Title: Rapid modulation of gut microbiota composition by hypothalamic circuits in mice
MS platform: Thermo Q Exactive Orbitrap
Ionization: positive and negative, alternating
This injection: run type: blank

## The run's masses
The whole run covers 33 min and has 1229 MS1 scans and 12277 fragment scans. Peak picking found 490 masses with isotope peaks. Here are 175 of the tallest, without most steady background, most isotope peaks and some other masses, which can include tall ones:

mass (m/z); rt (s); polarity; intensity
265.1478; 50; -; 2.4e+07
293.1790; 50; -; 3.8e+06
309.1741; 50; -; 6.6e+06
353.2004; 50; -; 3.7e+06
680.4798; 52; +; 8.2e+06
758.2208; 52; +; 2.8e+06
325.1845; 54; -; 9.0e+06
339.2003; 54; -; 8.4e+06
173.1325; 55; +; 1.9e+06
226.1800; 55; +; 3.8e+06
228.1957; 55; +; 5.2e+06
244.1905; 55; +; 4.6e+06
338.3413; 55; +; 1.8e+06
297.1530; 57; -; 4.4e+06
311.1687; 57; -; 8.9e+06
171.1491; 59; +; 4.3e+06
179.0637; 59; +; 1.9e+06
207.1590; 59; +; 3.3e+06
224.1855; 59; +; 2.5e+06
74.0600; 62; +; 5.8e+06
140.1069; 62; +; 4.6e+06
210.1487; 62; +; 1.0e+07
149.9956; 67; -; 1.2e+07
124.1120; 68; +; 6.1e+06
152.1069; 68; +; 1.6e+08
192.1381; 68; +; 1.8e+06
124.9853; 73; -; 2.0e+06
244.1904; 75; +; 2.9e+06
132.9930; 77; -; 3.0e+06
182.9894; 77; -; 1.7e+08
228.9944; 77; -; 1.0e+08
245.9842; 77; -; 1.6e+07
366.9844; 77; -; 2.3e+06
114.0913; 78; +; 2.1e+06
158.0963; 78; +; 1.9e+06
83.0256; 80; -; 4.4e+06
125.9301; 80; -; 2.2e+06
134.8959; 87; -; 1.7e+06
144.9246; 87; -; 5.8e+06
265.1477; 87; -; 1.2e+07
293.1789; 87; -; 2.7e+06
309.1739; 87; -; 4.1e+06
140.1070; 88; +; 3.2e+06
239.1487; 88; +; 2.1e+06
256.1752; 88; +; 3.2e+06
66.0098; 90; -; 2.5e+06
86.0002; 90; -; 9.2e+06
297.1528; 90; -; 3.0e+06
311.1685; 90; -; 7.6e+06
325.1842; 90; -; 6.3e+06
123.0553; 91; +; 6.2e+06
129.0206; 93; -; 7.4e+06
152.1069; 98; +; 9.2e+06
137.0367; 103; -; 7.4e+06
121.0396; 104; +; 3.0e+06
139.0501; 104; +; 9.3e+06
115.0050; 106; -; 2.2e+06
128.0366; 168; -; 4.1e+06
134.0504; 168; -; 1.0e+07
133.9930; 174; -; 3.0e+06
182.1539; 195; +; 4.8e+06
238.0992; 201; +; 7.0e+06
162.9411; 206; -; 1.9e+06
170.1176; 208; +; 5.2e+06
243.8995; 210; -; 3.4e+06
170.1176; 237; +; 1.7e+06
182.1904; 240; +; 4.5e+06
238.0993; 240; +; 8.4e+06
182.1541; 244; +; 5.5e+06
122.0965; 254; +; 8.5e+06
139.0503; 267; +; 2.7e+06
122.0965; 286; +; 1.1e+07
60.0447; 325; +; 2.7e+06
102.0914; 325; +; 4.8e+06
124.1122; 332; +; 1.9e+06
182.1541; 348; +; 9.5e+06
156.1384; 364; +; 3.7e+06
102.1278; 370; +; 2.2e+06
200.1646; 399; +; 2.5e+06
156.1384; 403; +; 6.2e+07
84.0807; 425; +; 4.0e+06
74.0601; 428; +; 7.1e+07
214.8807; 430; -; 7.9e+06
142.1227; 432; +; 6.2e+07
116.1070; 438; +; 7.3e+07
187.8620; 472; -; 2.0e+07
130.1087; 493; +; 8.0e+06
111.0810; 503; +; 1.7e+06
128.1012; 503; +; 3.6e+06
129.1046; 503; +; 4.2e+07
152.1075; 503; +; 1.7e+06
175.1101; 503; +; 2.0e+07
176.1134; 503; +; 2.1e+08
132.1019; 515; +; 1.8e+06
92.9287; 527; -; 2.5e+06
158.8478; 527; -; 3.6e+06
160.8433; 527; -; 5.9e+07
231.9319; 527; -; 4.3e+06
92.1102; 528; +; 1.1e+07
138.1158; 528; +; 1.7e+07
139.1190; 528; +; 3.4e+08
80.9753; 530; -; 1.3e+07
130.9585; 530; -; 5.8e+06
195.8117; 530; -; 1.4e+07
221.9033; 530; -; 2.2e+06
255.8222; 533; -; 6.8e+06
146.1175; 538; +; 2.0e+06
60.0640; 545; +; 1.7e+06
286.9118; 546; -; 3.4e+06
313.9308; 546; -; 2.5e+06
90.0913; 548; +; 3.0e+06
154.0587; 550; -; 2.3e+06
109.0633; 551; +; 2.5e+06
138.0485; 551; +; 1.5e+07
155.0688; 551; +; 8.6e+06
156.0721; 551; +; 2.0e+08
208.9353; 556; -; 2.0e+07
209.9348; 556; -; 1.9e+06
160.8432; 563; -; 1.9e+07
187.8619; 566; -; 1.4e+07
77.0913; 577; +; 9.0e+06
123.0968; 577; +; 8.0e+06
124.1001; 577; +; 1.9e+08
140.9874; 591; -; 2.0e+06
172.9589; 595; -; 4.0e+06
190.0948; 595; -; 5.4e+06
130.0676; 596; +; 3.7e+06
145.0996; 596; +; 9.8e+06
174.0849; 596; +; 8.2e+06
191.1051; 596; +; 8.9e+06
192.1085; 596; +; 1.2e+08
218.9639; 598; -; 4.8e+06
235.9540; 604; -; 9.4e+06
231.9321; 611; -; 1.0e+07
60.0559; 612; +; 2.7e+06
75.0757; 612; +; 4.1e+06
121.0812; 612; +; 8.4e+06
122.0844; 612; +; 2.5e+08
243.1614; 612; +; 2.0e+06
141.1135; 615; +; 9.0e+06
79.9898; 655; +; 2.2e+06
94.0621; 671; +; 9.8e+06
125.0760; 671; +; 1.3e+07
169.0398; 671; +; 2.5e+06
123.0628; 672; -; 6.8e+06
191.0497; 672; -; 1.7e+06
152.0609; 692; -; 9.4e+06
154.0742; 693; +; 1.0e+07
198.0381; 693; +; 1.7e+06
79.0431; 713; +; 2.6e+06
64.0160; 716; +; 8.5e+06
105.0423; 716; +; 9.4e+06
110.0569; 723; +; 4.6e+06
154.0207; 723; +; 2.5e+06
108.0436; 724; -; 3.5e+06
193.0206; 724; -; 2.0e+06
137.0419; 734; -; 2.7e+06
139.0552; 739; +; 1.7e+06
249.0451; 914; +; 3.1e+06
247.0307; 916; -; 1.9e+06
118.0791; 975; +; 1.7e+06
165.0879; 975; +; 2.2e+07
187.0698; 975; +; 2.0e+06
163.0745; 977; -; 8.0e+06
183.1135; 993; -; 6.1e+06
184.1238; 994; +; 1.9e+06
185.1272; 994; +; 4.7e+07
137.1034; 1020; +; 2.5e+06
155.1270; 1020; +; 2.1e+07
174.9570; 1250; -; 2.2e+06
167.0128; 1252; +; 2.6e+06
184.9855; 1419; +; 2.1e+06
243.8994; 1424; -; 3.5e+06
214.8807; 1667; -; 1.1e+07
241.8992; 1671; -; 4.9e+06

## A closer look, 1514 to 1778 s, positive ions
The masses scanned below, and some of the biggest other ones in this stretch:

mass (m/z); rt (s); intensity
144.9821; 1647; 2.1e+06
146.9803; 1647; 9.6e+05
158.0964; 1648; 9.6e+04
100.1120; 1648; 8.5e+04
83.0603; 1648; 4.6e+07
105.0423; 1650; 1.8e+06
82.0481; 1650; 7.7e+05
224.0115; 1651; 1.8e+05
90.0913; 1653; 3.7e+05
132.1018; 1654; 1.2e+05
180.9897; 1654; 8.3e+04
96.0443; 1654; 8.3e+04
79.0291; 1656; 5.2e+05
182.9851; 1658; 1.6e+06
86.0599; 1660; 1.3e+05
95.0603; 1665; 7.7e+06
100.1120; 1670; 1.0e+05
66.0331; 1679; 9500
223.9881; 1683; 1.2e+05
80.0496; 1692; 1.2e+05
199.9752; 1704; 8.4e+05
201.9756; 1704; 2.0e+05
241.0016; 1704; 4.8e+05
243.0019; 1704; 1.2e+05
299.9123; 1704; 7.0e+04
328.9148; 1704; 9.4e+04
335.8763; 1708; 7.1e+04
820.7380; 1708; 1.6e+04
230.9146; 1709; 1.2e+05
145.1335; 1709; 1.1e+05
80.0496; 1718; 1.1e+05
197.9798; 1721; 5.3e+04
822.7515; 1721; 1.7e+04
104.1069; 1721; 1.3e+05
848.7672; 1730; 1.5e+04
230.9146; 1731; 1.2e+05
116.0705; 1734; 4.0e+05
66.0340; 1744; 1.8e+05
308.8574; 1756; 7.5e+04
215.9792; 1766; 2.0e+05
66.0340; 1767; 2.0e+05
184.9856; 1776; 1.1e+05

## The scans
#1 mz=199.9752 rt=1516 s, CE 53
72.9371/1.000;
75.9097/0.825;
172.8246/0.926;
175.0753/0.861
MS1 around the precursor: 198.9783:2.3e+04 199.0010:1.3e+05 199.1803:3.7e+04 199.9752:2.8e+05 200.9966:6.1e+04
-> Reads as inorganic or metal-containing ion.

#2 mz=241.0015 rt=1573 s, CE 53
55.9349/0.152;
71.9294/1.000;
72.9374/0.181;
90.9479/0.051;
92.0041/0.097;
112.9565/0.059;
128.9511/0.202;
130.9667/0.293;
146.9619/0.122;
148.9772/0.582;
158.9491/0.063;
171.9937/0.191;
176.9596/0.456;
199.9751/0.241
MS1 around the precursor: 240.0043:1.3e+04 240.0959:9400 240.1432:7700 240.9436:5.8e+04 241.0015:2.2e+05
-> Reads as inorganic or metal-containing ion.

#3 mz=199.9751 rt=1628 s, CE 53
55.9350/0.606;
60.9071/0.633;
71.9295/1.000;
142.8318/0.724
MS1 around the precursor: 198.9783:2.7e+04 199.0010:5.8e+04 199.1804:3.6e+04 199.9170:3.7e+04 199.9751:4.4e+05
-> Reads as inorganic or metal-containing ion.

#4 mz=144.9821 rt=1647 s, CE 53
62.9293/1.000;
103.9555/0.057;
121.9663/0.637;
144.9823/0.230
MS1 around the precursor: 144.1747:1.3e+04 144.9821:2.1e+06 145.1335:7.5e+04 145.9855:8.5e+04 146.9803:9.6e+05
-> Reads as inorganic or metal-containing ion.

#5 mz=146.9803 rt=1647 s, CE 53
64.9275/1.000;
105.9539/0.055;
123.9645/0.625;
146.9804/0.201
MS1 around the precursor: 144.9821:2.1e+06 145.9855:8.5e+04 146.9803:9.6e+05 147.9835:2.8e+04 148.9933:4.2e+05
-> Reads as inorganic or metal-containing ion.

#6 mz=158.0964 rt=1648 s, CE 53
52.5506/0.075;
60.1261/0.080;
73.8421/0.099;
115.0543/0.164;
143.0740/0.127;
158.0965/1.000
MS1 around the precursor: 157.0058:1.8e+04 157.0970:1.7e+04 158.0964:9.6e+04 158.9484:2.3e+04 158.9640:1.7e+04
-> Composition C11H12N+; not identified further.
Peak assignments: 158.0965 = precursor; 143.0740 = C10H9N+•; 115.0543 = C9H7+
Candidates, with the chance of each: 2,6-Dimethylquinoline, Cc1ccc2nc(C)ccc2c1 as [M+H]+, p=7%; Cc1ccc2ccccc2[n+]1C as [M]+, p=5%; something else, p=88%

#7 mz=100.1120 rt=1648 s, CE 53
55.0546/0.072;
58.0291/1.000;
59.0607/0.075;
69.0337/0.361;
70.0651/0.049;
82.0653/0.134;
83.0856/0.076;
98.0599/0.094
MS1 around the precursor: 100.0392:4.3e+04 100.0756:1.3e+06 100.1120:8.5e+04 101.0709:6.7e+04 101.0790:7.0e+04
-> Composition C6H14N+; not identified further. The spectrum may be mixed.

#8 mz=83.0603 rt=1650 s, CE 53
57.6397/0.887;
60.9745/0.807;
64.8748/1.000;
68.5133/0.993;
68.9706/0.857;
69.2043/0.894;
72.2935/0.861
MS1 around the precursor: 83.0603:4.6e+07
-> Composition C4H7N2+; not identified further. This scan alone may not settle the call. Much of the strong signal is not assigned to this ion.

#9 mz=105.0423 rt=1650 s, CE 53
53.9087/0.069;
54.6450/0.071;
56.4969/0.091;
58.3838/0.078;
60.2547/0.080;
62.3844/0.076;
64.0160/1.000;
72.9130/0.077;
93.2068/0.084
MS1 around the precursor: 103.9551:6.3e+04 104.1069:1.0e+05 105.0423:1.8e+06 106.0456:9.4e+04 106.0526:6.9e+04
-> Tentative composition C4H6N2Na+. This scan alone may not settle the call.
Peak assignments: 64.0160 = C2H3NNa+

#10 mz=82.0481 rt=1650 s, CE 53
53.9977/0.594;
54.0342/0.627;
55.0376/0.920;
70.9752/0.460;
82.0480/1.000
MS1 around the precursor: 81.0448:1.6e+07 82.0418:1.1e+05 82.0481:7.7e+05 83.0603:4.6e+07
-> Composition C4H5N2+; not identified further. What was isolated is the M+1 isotope of that ion.

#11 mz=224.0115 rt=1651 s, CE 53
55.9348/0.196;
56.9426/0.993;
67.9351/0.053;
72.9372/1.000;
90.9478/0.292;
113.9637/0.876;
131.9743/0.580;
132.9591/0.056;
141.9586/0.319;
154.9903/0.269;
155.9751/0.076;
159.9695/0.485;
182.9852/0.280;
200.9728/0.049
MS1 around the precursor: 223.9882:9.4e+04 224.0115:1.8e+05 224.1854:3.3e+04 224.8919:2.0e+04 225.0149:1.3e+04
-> Reads as inorganic or metal-containing ion.

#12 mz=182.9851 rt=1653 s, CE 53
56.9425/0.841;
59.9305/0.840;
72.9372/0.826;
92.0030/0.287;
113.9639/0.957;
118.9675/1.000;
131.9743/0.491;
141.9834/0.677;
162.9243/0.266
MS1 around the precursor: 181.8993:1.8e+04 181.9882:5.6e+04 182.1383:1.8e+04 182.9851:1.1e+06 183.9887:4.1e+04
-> Reads as inorganic or metal-containing ion.

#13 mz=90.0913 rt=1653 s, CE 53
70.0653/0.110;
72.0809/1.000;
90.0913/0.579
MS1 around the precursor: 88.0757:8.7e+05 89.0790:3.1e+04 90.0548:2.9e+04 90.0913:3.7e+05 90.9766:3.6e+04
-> Likely Dimethylethanolamine, CN(C)CCO (C4H11NO, [M+H]+).
Peak assignments: 90.0913 = precursor; 72.0809 = C4H10N+
Candidates for C4H11NO [M+H]+, with the chance of each: Dimethylethanolamine, CN(C)CCO, p=77%; something else, p=23%

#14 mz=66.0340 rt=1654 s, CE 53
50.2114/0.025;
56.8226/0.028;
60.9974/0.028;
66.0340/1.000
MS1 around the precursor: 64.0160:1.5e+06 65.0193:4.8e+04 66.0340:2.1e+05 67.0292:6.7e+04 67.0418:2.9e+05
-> Tentative composition C4H4N+. This ion alone may not settle the call.

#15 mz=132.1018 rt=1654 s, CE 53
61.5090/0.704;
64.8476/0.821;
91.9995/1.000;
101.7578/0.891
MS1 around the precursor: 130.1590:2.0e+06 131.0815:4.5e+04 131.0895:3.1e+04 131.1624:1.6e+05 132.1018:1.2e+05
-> Composition C6H14NO2+; not identified further. This scan alone may not settle the call. Much of the strong signal is not assigned to this ion.

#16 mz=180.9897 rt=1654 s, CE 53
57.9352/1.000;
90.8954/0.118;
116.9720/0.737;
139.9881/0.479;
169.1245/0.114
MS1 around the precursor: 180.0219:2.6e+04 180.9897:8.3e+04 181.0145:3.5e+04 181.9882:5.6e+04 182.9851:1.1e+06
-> Reads as inorganic or metal-containing ion.

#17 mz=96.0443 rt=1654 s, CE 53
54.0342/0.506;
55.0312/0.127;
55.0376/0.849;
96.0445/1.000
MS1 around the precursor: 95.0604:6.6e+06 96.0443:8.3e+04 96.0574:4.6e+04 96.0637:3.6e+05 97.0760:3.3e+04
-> Composition C5H6NO+; not identified further. The spectrum may be mixed.

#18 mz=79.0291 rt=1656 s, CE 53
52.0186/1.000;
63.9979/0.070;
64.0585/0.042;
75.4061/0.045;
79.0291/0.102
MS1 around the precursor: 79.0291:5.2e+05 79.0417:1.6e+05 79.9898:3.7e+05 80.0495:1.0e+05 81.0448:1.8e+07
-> Likely formula C4H2N2 ([M+H]+, ion C4H3N2+).
Peak assignments: 79.0291 = precursor; 52.0186 = C3H2N+

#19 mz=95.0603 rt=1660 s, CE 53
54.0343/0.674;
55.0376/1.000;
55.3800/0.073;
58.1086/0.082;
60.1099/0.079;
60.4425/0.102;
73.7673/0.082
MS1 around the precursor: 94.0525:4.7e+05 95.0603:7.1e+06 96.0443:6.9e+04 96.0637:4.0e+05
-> Composition C5H7N2+; not identified further. Much of the strong signal is not assigned to this ion.

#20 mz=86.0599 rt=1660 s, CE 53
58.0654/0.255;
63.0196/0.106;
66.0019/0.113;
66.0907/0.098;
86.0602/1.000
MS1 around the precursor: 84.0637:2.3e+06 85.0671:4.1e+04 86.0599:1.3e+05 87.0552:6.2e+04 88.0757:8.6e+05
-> Tentative composition C4H8NO+.

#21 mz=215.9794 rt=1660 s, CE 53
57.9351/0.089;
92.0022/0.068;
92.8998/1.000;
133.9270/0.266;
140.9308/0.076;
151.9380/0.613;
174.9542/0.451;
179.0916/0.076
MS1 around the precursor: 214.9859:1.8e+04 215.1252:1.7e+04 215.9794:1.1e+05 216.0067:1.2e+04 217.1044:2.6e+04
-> Reads as inorganic or metal-containing ion.

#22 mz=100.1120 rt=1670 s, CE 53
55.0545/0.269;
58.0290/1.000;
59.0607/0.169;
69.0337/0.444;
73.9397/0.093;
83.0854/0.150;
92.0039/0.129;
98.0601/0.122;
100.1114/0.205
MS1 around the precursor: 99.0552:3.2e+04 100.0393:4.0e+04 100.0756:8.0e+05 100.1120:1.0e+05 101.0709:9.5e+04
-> Composition C6H14N+; not identified further. The spectrum may be mixed.

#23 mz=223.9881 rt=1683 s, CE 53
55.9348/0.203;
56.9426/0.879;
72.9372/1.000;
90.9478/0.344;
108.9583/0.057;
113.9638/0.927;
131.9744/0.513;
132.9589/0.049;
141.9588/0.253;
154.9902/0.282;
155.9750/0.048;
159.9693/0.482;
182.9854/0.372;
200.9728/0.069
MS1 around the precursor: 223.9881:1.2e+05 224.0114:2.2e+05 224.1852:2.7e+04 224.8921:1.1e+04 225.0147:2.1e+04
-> Reads as inorganic or metal-containing ion. The spectrum may be mixed.

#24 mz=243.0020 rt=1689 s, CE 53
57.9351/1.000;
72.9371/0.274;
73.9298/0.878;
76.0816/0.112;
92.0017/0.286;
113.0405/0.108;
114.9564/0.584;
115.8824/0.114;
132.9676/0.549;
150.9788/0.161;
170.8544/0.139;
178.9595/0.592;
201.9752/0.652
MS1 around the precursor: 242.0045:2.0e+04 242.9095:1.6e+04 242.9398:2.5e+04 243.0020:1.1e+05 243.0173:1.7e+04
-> Reads as inorganic or metal-containing ion.

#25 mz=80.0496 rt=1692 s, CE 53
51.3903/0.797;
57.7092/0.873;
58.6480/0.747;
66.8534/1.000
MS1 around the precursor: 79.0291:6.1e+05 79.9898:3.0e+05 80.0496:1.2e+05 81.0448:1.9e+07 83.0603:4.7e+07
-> Tentative composition C5H6N+. May be an in-source fragment. Much of the strong signal is not assigned to this ion. The spectrum may be mixed.

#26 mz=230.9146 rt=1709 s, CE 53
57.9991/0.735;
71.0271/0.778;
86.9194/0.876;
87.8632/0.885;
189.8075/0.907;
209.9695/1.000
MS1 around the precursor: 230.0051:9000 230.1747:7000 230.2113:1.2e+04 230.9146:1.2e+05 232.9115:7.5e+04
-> Reads as inorganic or metal-containing ion.

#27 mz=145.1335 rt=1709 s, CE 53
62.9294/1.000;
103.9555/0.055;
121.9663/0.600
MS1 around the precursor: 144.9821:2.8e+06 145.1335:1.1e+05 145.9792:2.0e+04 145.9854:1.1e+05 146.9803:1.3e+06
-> Tentative composition C7H17N2O+. This ion alone may not settle the call. Much of the strong signal is not assigned to this ion. The spectrum may be mixed.

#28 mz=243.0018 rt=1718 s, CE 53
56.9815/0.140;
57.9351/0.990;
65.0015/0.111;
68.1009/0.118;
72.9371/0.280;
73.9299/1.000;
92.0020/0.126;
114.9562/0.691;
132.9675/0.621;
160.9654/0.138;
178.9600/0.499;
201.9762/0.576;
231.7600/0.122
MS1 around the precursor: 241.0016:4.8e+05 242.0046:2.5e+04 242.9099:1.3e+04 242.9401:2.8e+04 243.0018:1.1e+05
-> Reads as inorganic or metal-containing ion.

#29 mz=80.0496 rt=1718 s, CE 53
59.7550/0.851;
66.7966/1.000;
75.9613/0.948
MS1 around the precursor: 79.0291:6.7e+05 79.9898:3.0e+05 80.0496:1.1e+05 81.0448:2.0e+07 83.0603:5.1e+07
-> Composition C5H6N+; not identified further. May be an in-source fragment. Much of the strong signal is not assigned to this ion. The spectrum may be mixed.

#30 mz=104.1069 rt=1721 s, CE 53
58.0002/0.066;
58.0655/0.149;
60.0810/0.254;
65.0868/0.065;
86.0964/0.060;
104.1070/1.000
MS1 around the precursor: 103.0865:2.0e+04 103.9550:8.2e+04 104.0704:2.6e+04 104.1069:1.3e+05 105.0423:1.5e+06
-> Composition C5H14NO+; not identified further. Class: Organonitrogen compounds.
Peak assignments: 104.1070 = precursor; 86.0964 = C5H12N+; 60.0810 = C3H10N+; 58.0655 = C3H8N+

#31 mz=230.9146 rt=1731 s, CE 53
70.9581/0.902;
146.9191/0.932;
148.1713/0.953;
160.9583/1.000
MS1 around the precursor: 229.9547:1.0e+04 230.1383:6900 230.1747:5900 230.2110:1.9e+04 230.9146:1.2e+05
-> Reads as inorganic or metal-containing ion.

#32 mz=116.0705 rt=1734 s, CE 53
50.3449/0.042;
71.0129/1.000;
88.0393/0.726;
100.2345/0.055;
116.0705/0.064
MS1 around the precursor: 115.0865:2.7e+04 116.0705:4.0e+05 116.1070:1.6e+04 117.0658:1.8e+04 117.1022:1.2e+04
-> Likely formula C5H9NO2 ([M+H]+, ion C5H10NO2+).
Peak assignments: 116.0705 = precursor; 88.0393 = C3H6NO2+; 71.0129 = C3H3O2+

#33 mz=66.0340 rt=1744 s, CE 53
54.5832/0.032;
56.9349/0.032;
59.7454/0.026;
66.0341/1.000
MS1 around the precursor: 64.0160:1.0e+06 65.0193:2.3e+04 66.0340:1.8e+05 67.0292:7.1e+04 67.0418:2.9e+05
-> Tentative composition C4H4N+. This ion alone may not settle the call.

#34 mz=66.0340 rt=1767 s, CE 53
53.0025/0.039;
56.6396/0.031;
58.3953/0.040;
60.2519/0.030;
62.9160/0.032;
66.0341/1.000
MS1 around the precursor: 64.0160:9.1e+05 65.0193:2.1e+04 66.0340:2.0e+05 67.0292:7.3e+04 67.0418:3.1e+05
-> Tentative composition C4H4N+. This ion alone may not settle the call.

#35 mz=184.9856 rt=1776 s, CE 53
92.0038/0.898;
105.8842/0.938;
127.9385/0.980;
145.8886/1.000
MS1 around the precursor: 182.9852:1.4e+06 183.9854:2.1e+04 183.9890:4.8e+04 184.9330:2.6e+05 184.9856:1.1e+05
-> Reads as inorganic or metal-containing ion. The spectrum may be mixed.

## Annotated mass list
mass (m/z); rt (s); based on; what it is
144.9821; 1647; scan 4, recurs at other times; probably an inorganic or metal-containing ion (perhaps background, or a peak's tail)
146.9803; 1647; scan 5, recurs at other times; probably an inorganic or metal-containing ion (perhaps background, or a peak's tail)
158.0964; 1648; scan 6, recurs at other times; C11H12N+ (perhaps background, or a peak's tail)
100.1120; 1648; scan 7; probably C6H14N+ (the spectrum may be mixed)
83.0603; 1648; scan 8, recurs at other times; probably C4H7N2+ (the spectrum may be mixed) (perhaps background, or a peak's tail)
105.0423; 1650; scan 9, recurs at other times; tentatively C4H6N2Na+ (perhaps background, or a peak's tail)
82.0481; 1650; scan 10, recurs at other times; perhaps an isotope peak of C4H5N2+ (perhaps background, or a peak's tail)
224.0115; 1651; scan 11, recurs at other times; probably an inorganic or metal-containing ion (perhaps background, or a peak's tail)
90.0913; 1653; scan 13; likely Dimethylethanolamine, C4H11NO [M+H]+
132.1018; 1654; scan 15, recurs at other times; probably C6H14NO2+ (the spectrum may be mixed) (perhaps background, or a peak's tail)
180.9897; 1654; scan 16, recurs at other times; probably an inorganic or metal-containing ion (perhaps background, or a peak's tail)
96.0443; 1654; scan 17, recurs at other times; probably C5H6NO+ (the spectrum may be mixed) (perhaps background, or a peak's tail)
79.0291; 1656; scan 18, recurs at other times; probably C4H2N2 [M+H]+ (perhaps background, or a peak's tail)
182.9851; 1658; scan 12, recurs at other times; probably an inorganic or metal-containing ion (perhaps background, or a peak's tail)
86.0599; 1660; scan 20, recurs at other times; tentatively C4H8NO+ (perhaps background, or a peak's tail)
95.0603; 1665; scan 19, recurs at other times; probably C5H7N2+ (the spectrum may be mixed) (perhaps background, or a peak's tail)
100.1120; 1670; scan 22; probably C6H14N+ (the spectrum may be mixed)
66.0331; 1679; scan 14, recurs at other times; tentatively C4H4N+ (perhaps background, or a peak's tail)
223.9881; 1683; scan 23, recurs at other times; probably an inorganic or metal-containing ion (perhaps background, or a peak's tail)
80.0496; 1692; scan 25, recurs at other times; tentatively C5H6N+ (the spectrum may be mixed) (perhaps background, or a peak's tail)
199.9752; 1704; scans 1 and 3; probably an inorganic or metal-containing ion
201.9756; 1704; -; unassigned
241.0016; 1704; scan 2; probably an inorganic or metal-containing ion
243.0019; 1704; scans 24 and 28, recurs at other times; probably an inorganic or metal-containing ion (perhaps background, or a peak's tail)
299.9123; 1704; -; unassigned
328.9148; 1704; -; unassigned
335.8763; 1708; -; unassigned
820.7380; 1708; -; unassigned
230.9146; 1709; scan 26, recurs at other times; probably an inorganic or metal-containing ion (perhaps background, or a peak's tail)
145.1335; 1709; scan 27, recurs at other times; tentatively C7H17N2O+ (the spectrum may be mixed) (perhaps background, or a peak's tail)
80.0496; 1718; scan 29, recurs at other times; probably C5H6N+ (the spectrum may be mixed) (perhaps background, or a peak's tail)
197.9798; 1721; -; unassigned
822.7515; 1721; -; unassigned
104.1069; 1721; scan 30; C5H14NO+
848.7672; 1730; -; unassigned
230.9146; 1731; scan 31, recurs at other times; probably an inorganic or metal-containing ion (perhaps background, or a peak's tail)
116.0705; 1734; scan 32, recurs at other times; probably C5H9NO2 [M+H]+ (perhaps background, or a peak's tail)
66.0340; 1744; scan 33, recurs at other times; tentatively C4H4N+ (perhaps background, or a peak's tail)
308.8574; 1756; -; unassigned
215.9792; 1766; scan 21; probably an inorganic or metal-containing ion
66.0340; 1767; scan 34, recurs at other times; tentatively C4H4N+ (perhaps background, or a peak's tail)
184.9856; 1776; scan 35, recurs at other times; probably an inorganic or metal-containing ion (perhaps background, or a peak's tail)